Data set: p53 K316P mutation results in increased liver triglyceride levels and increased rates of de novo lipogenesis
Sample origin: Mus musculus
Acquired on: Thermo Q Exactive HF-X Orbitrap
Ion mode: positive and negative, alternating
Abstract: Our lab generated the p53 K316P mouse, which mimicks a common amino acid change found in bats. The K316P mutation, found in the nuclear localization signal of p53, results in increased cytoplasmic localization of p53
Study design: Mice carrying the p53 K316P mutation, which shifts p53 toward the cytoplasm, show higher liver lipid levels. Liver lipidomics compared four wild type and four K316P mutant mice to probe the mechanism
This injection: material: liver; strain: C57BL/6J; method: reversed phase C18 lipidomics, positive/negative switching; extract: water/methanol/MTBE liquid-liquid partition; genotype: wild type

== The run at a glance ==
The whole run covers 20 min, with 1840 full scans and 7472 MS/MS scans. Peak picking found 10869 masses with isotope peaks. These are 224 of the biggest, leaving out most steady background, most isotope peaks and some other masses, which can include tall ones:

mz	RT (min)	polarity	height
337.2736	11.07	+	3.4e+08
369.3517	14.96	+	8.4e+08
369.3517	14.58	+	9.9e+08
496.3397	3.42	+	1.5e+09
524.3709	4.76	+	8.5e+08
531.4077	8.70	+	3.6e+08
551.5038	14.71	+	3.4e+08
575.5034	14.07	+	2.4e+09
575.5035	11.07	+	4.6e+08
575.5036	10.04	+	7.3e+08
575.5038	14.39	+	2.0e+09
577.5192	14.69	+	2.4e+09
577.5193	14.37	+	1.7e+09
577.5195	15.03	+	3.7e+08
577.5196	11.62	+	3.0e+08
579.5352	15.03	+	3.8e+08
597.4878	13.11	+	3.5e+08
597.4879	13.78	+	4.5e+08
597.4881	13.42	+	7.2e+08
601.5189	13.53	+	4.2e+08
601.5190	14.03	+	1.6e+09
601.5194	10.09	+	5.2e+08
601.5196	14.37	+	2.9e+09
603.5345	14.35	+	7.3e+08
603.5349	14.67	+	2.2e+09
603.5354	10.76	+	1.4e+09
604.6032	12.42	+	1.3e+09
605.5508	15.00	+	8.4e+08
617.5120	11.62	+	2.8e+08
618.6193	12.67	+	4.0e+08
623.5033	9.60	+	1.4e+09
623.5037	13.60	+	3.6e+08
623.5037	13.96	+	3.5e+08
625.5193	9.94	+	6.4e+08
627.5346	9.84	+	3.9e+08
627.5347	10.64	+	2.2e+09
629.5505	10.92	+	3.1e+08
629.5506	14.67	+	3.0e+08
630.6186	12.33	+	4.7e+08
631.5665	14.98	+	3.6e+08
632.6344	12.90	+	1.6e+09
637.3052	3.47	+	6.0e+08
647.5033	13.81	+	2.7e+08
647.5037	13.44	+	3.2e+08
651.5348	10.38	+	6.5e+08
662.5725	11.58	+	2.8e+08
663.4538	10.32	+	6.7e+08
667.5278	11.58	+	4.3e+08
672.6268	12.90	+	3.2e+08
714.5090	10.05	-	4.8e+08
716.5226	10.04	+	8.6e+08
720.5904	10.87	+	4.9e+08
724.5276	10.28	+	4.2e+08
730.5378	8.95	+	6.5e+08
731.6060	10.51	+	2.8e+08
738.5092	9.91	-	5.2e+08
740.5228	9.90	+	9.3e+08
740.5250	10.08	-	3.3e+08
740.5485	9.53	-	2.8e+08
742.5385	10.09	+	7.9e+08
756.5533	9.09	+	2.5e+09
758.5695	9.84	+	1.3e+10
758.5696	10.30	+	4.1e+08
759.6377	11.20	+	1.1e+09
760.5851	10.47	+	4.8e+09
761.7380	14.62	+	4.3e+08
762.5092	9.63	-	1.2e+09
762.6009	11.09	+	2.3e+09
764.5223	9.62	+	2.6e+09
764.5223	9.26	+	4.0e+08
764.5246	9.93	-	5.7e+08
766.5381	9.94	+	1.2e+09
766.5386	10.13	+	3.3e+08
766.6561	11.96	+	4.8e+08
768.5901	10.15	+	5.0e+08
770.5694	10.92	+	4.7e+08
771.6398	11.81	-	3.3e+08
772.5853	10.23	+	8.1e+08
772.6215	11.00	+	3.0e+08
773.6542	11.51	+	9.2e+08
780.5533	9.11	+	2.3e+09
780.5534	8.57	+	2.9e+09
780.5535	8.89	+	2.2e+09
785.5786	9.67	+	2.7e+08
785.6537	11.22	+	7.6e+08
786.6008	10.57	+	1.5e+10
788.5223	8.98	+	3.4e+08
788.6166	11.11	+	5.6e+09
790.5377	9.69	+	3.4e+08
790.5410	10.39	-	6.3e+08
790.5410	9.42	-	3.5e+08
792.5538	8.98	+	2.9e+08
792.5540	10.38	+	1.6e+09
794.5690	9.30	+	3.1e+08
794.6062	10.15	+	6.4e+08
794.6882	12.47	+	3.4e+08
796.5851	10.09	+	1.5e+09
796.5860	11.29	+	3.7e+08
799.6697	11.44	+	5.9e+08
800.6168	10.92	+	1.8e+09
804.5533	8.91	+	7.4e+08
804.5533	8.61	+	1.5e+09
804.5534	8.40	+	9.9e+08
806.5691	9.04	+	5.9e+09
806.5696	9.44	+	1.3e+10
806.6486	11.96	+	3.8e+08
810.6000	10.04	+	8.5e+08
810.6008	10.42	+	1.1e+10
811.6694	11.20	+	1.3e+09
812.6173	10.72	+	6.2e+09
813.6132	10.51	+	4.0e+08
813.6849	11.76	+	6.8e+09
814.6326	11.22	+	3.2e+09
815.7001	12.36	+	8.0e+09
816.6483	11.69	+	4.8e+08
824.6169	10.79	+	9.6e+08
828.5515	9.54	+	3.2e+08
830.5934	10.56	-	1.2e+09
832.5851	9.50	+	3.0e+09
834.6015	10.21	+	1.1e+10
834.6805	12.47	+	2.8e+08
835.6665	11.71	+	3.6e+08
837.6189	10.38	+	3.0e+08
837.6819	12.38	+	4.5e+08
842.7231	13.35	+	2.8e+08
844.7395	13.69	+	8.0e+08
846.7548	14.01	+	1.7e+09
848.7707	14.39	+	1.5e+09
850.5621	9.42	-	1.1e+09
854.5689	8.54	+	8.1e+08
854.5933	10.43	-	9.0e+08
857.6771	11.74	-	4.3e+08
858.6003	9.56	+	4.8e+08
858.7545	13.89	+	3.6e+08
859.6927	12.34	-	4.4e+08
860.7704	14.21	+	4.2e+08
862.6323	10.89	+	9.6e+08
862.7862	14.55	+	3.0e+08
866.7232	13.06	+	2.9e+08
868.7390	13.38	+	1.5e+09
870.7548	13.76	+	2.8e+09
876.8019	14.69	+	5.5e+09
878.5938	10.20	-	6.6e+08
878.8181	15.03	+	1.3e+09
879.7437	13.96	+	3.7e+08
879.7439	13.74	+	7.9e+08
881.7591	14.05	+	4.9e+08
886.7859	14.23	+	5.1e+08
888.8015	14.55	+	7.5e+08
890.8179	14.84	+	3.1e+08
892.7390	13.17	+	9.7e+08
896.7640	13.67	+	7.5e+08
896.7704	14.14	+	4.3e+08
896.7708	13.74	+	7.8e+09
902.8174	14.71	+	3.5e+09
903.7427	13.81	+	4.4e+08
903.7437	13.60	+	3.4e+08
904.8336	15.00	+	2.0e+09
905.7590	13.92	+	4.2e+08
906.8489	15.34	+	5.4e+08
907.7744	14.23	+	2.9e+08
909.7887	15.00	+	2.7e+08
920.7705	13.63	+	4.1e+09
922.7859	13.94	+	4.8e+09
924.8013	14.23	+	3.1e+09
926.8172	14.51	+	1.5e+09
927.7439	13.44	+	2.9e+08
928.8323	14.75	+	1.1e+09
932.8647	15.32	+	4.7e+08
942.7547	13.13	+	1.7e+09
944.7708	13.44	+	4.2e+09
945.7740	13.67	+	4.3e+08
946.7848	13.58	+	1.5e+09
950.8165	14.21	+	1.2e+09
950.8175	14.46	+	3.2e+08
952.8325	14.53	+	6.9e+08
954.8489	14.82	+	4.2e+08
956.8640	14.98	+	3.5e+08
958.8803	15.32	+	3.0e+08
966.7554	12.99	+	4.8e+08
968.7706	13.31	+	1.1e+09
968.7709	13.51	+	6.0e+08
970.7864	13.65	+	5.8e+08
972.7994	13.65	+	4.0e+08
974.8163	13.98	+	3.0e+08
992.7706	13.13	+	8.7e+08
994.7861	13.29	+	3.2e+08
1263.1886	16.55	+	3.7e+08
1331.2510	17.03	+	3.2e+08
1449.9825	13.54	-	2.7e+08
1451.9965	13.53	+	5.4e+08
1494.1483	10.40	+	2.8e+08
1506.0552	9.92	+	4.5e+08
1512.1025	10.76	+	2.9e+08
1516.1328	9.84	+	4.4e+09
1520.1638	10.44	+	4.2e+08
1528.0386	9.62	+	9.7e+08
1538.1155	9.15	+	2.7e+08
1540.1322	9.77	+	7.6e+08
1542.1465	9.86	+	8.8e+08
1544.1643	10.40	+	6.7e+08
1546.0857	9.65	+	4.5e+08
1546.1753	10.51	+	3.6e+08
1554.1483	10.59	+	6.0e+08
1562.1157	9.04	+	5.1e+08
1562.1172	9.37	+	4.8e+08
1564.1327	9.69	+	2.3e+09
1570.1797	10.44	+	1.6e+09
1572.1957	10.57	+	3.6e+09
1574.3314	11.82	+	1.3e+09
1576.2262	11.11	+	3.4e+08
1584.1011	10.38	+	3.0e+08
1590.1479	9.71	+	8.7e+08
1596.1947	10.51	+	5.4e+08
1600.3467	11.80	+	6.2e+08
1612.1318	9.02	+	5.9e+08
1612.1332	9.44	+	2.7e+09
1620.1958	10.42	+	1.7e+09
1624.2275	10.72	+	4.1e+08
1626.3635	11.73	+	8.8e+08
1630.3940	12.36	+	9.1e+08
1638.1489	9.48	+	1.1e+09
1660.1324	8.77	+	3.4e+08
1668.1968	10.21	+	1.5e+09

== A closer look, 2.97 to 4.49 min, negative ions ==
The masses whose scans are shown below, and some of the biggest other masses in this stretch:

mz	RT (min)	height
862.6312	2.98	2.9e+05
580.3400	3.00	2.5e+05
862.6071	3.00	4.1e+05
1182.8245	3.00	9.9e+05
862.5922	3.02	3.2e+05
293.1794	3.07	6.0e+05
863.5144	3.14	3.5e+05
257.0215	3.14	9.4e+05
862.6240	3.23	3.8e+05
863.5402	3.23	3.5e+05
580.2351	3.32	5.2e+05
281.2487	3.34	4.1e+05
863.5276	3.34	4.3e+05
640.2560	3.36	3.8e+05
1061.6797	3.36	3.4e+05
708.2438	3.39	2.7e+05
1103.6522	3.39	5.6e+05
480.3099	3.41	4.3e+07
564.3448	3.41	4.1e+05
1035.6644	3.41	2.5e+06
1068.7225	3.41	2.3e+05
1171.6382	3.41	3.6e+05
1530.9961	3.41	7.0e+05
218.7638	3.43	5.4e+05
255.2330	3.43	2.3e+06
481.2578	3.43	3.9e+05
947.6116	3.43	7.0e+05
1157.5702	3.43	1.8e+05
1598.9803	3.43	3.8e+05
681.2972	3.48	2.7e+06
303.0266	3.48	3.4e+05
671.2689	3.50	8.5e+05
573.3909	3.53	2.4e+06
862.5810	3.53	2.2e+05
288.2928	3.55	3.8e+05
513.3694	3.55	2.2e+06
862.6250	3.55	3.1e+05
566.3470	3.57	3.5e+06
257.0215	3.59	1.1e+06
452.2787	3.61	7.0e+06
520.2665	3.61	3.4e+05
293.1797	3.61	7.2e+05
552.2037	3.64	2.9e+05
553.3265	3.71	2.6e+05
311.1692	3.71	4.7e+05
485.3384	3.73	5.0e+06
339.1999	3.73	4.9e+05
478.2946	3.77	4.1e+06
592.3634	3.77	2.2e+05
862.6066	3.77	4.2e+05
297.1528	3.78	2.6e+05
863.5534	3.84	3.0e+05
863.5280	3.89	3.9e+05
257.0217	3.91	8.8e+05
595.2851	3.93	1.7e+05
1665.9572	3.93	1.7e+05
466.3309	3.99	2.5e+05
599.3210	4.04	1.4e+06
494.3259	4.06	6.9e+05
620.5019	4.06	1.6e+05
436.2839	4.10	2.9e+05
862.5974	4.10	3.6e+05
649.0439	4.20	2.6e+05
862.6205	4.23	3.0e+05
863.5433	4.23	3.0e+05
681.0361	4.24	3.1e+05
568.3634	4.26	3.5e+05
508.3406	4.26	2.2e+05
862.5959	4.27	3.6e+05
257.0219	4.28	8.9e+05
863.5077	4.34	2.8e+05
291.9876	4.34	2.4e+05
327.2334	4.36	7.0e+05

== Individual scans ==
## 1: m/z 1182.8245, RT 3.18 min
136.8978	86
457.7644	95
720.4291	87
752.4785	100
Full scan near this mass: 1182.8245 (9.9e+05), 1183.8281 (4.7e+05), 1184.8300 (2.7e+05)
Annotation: Tentative composition C62H108N11O11-. Another ion of the same compound would help confirm this. (p = 0.62).
Assigned peaks: 720.4291 C30H58N9O11- | 752.4785 C44H66NO9-

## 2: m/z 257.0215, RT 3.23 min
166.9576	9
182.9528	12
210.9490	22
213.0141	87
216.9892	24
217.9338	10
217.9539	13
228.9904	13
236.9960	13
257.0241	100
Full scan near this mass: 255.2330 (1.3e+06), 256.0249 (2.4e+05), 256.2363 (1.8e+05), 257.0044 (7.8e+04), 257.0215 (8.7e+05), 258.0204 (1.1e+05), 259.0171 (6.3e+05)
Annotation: Probably not a sample metabolite as such: nickel adduct ion, NiC6H16N2O3Cl-. A better scan would help confirm this. (p = 0.71)

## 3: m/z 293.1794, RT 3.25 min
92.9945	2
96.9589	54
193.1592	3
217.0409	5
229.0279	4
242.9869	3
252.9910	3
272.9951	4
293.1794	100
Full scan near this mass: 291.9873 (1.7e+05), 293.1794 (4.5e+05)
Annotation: C14H29O4S-; most likely C14H30O4S as [M-H]-. No structure assigned.

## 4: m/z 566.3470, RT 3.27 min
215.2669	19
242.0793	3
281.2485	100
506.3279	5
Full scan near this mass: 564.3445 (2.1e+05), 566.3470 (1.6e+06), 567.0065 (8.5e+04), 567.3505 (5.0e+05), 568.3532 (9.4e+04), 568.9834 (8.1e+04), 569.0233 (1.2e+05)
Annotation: Fragments are those of a lysophosphatidylcholine. Mass fits LPC 18:1, C26H52NO7P, as [M+HCOO]-.
Assigned peaks: 281.2485 C18H33O2- | 506.3279 C25H49NO7P- loss of C2H4O2

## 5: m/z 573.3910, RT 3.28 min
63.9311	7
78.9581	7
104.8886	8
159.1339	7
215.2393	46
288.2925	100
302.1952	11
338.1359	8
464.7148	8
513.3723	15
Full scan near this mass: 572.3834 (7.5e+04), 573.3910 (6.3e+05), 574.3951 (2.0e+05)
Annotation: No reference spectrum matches. Tentative formulas, best first: C33H53N2O6- 0.38. Precursor loses C2H4O2 to 513.3723.

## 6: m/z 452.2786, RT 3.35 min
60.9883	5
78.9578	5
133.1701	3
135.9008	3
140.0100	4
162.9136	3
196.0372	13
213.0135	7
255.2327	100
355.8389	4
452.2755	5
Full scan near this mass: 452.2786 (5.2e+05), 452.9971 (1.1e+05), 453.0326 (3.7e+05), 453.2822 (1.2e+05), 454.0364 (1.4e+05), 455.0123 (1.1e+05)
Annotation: Ion formula C21H43NO7P-; adduct and structure open. A better scan would help confirm this.

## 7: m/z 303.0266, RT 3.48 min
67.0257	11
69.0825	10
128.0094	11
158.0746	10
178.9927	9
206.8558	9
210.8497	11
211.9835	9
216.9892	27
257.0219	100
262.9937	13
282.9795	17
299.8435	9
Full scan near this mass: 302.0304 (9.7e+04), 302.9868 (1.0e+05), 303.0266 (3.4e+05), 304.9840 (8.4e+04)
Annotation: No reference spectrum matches. Tentative formulas, best first: C14H11N2O2S2- 0.29. Precursor loses CH2O2 to 257.0219.

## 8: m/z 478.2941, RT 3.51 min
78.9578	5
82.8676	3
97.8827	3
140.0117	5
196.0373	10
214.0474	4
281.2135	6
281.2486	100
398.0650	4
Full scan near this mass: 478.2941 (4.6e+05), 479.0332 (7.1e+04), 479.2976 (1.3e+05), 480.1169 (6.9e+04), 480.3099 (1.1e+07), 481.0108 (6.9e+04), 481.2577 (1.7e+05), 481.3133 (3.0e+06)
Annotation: lysophosphatidylethanolamine; LPE 18:1; C23H46NO7P; [M-H]-.
Assigned peaks: 140.0117 C2H7NO4P- | 281.2135 C17H29O3- | 281.2486 C18H33O2-

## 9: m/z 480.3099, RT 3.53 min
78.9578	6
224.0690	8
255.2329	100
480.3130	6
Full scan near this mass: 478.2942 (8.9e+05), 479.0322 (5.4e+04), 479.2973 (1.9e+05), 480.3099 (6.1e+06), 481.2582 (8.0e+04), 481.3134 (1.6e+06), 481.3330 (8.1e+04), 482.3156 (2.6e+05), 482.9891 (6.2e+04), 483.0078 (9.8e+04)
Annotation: C23H47NO7P-; most likely C23H48NO7P as [M-H]-. No structure assigned. (p = 0.99). Likely class: Glycerophospholipids.
Assigned peaks: 255.2329 C16H31O2- | 480.3130 C23H47NO7P- precursor

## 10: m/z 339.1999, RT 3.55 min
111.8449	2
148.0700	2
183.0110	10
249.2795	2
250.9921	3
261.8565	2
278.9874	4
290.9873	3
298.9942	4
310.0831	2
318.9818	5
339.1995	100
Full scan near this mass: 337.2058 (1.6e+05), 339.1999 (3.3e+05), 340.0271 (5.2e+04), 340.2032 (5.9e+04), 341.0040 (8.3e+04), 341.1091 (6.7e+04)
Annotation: C19H31O3S-; most likely C19H32O3S as [M-H]-. No structure assigned.

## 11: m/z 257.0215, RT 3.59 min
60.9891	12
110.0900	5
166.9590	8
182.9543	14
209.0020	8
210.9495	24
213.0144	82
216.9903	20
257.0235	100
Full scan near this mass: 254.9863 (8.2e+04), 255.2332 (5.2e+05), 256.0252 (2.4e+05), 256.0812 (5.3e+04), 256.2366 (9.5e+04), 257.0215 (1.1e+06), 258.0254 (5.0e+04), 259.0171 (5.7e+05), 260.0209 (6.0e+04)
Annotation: Probably not a sample metabolite as such: nickel adduct ion, NiC6H16N2O3Cl-. (p = 0.73)

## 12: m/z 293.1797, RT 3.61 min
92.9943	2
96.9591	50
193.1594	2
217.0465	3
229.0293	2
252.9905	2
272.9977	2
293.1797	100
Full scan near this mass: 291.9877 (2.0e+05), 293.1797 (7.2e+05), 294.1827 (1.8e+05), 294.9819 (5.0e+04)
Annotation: C14H29O4S-; most likely C14H30O4S as [M-H]-. No structure assigned.

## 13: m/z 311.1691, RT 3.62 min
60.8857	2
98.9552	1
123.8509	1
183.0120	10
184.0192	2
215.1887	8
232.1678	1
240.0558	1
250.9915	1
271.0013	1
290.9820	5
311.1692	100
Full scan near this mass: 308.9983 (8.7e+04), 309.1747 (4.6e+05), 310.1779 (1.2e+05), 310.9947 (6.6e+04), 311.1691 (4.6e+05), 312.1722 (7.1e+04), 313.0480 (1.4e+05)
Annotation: C17H27O3S-; most likely C17H28O3S as [M-H]-. No structure assigned.

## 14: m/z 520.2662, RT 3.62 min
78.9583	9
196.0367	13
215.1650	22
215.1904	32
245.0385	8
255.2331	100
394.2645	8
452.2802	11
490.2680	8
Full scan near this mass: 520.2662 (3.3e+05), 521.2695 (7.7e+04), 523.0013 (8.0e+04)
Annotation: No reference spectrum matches. Tentative formulas, best first: C20H47N3O6PS2- 0.14.

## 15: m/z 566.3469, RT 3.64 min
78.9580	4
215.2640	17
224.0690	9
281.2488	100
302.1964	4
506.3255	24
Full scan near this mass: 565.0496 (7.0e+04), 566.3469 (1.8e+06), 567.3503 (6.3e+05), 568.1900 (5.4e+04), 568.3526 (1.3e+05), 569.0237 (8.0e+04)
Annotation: Lipid: LPC 18:1 (C26H52NO7P, [M+HCOO]-).
Assigned peaks: 281.2488 C18H33O2- | 506.3255 C25H49NO7P- loss of C2H4O2

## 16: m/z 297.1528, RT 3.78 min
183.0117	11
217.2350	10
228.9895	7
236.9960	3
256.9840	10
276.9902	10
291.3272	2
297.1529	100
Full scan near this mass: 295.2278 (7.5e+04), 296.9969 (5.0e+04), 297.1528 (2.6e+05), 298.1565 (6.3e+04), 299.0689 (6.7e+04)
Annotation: C16H25O3S-; most likely C16H26O3S as [M-H]-. No structure assigned.

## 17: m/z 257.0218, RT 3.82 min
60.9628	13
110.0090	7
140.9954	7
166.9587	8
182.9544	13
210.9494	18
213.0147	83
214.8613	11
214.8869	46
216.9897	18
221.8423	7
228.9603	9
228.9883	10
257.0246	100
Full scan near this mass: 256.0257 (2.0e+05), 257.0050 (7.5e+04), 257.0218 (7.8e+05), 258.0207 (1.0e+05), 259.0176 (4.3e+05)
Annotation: Probably not a sample metabolite as such: nickel adduct ion, NiC6H16N2O3Cl-. (p = 0.73)

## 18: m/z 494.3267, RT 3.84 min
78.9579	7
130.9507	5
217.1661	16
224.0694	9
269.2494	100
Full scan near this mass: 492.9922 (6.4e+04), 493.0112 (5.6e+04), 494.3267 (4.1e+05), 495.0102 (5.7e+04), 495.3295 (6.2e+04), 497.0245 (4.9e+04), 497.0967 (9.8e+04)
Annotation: C24H49NO7P-; most likely C24H50NO7P as [M-H]-. No structure assigned. (p = 0.89). Likely class: Glycerophospholipids.
Assigned peaks: 224.0694 C7H15NO5P- | 269.2494 C17H33O2-

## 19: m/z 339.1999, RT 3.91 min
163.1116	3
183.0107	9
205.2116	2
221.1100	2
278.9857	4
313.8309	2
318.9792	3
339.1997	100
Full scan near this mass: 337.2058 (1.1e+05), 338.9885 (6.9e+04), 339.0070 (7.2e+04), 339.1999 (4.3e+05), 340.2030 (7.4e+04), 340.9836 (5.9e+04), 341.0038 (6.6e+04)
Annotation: Tentative composition C19H31O3S-. A better scan would help confirm this.

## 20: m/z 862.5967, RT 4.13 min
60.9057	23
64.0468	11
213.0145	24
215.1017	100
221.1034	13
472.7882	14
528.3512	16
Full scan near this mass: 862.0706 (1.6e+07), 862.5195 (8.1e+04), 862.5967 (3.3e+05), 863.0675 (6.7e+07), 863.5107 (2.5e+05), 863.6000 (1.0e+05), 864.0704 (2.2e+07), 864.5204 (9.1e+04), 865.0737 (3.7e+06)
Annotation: Tentative composition C49H85NO9P-. The spectrum may be mixed.

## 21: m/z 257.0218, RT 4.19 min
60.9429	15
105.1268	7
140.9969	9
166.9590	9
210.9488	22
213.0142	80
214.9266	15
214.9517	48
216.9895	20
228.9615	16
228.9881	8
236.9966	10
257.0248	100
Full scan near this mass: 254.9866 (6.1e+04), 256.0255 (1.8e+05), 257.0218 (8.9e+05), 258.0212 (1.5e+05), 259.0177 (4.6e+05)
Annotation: Probably not a sample metabolite as such: nickel adduct ion, NiC6H16N2O3Cl-. (p = 0.73)

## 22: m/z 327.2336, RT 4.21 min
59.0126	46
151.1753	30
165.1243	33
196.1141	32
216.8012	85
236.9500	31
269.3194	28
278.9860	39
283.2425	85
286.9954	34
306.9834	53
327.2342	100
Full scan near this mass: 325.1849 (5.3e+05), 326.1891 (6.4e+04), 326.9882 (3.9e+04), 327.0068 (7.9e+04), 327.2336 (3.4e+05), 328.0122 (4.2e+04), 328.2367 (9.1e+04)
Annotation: Ion formula C22H31O2-; adduct and structure open. A better scan would help confirm this.

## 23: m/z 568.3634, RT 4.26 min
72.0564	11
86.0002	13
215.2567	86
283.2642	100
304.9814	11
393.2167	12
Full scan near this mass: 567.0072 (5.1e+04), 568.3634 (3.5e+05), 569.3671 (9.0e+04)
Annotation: A weak lead: LPC 18:0, C26H54NO7P, [M+HCOO]-.

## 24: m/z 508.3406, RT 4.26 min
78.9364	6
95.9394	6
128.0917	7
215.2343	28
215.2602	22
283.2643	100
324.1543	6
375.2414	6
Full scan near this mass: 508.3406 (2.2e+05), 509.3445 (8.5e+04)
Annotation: Tentative composition C25H51NO7P-. (p = 0.70).
Assigned peaks: 283.2643 C18H35O2-
Candidates for C25H52NO7P [M-H]-, with the chance of each: CCCCCCCCCCCCCCCCCC(=O)OCC(O)COP(=O)(O)OCCN(C)C 11% | not listed 89%

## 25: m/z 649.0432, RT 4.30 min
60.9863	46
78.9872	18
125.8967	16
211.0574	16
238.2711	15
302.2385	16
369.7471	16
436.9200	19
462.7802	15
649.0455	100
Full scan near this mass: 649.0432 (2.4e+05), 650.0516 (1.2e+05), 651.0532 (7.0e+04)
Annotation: Reads as inorganic or metal-containing ion. (p = 0.65)

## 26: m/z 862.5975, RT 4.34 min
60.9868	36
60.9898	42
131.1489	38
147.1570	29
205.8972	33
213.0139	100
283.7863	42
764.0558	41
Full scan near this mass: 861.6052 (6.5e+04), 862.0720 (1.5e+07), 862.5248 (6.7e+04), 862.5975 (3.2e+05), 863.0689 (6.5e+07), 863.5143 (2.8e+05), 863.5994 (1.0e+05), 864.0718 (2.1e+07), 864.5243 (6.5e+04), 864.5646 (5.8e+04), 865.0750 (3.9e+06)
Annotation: Tentative composition C49H85NO9P-. The spectrum may be mixed.

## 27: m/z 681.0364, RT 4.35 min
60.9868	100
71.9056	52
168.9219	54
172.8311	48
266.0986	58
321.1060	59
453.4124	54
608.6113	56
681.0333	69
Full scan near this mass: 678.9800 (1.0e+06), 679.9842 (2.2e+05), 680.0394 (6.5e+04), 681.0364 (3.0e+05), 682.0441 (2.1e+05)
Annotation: Reads as inorganic or metal-containing ion. (p = 0.65)

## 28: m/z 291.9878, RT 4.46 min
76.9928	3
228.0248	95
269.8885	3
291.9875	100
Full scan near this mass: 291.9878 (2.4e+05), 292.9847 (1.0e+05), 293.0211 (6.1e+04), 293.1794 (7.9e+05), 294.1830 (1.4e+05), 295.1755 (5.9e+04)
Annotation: Ion formula C8H4F6NO2S-; adduct and structure open. A better scan would help confirm this.

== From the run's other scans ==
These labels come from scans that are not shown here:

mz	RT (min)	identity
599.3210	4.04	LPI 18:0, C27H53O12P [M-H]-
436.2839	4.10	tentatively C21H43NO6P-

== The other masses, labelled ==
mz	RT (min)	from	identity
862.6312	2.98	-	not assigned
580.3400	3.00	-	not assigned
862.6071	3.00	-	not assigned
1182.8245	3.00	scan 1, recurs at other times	tentatively C62H108N11O11- (perhaps background, or a peak's tail)
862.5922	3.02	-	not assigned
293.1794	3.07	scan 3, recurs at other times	probably C14H30O4S [M-H]- (perhaps background, or a peak's tail)
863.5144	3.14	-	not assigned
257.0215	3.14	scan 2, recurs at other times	probably a nickel adduct ion (perhaps background, or a peak's tail)
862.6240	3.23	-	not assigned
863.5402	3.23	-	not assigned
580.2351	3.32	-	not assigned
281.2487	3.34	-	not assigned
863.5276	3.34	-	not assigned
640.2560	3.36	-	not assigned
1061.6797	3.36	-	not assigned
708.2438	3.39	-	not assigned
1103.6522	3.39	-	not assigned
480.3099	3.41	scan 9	probably C23H48NO7P [M-H]-
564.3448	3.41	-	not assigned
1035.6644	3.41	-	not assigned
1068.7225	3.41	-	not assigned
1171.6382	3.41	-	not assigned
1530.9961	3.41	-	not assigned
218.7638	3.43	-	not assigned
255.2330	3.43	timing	probably an in-source fragment of the molecule that gives 480.3099 (C23H48NO7P)
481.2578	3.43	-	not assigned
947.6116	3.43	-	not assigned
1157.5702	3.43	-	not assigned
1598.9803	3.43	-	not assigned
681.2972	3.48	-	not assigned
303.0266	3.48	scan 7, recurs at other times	not assigned (perhaps background, or a peak's tail)
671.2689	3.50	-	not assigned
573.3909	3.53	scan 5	not assigned
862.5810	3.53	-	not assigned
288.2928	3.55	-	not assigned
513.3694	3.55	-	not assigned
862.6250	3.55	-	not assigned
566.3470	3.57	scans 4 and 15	LPC 18:1, C26H52NO7P [M+HCOO]-
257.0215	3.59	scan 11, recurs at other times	probably a nickel adduct ion (perhaps background, or a peak's tail)
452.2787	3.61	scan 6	probably C21H43NO7P-
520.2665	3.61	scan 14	not assigned
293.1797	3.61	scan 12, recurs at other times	probably C14H30O4S [M-H]- (perhaps background, or a peak's tail)
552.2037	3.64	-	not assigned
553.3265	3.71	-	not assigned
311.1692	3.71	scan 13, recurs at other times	probably C17H28O3S [M-H]- (perhaps background, or a peak's tail)
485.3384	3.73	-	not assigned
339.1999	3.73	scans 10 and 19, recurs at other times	probably C19H32O3S [M-H]- (perhaps background, or a peak's tail)
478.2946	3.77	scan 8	LPE 18:1, C23H46NO7P [M-H]-
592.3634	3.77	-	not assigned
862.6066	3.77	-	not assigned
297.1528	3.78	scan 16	probably C16H26O3S [M-H]-
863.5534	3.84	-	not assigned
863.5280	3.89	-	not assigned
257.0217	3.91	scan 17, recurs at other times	probably a nickel adduct ion (perhaps background, or a peak's tail)
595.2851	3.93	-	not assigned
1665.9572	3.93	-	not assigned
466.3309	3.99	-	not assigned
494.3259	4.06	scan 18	probably C24H50NO7P [M-H]-
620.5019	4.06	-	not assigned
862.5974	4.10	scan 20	tentatively C49H85NO9P- (the spectrum may be mixed)
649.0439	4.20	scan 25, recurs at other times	probably an inorganic or metal-containing ion (perhaps background, or a peak's tail)
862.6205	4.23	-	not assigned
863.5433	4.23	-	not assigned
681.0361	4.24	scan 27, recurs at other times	probably an inorganic or metal-containing ion (perhaps background, or a peak's tail)
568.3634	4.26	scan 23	tentatively LPC 18:0, C26H54NO7P [M+HCOO]-
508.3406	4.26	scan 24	tentatively C25H51NO7P-
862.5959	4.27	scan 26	tentatively C49H85NO9P- (the spectrum may be mixed)
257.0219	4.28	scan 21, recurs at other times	probably a nickel adduct ion (perhaps background, or a peak's tail)
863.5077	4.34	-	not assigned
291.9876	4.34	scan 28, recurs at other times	probably C8H4F6NO2S- (perhaps background, or a peak's tail)
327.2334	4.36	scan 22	probably C22H31O2-

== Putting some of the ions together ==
- At 3.41 min, 2 masses probably come from one molecule, C23H48NO7P: 480.3099 [M-H]- and 255.2330 fragment.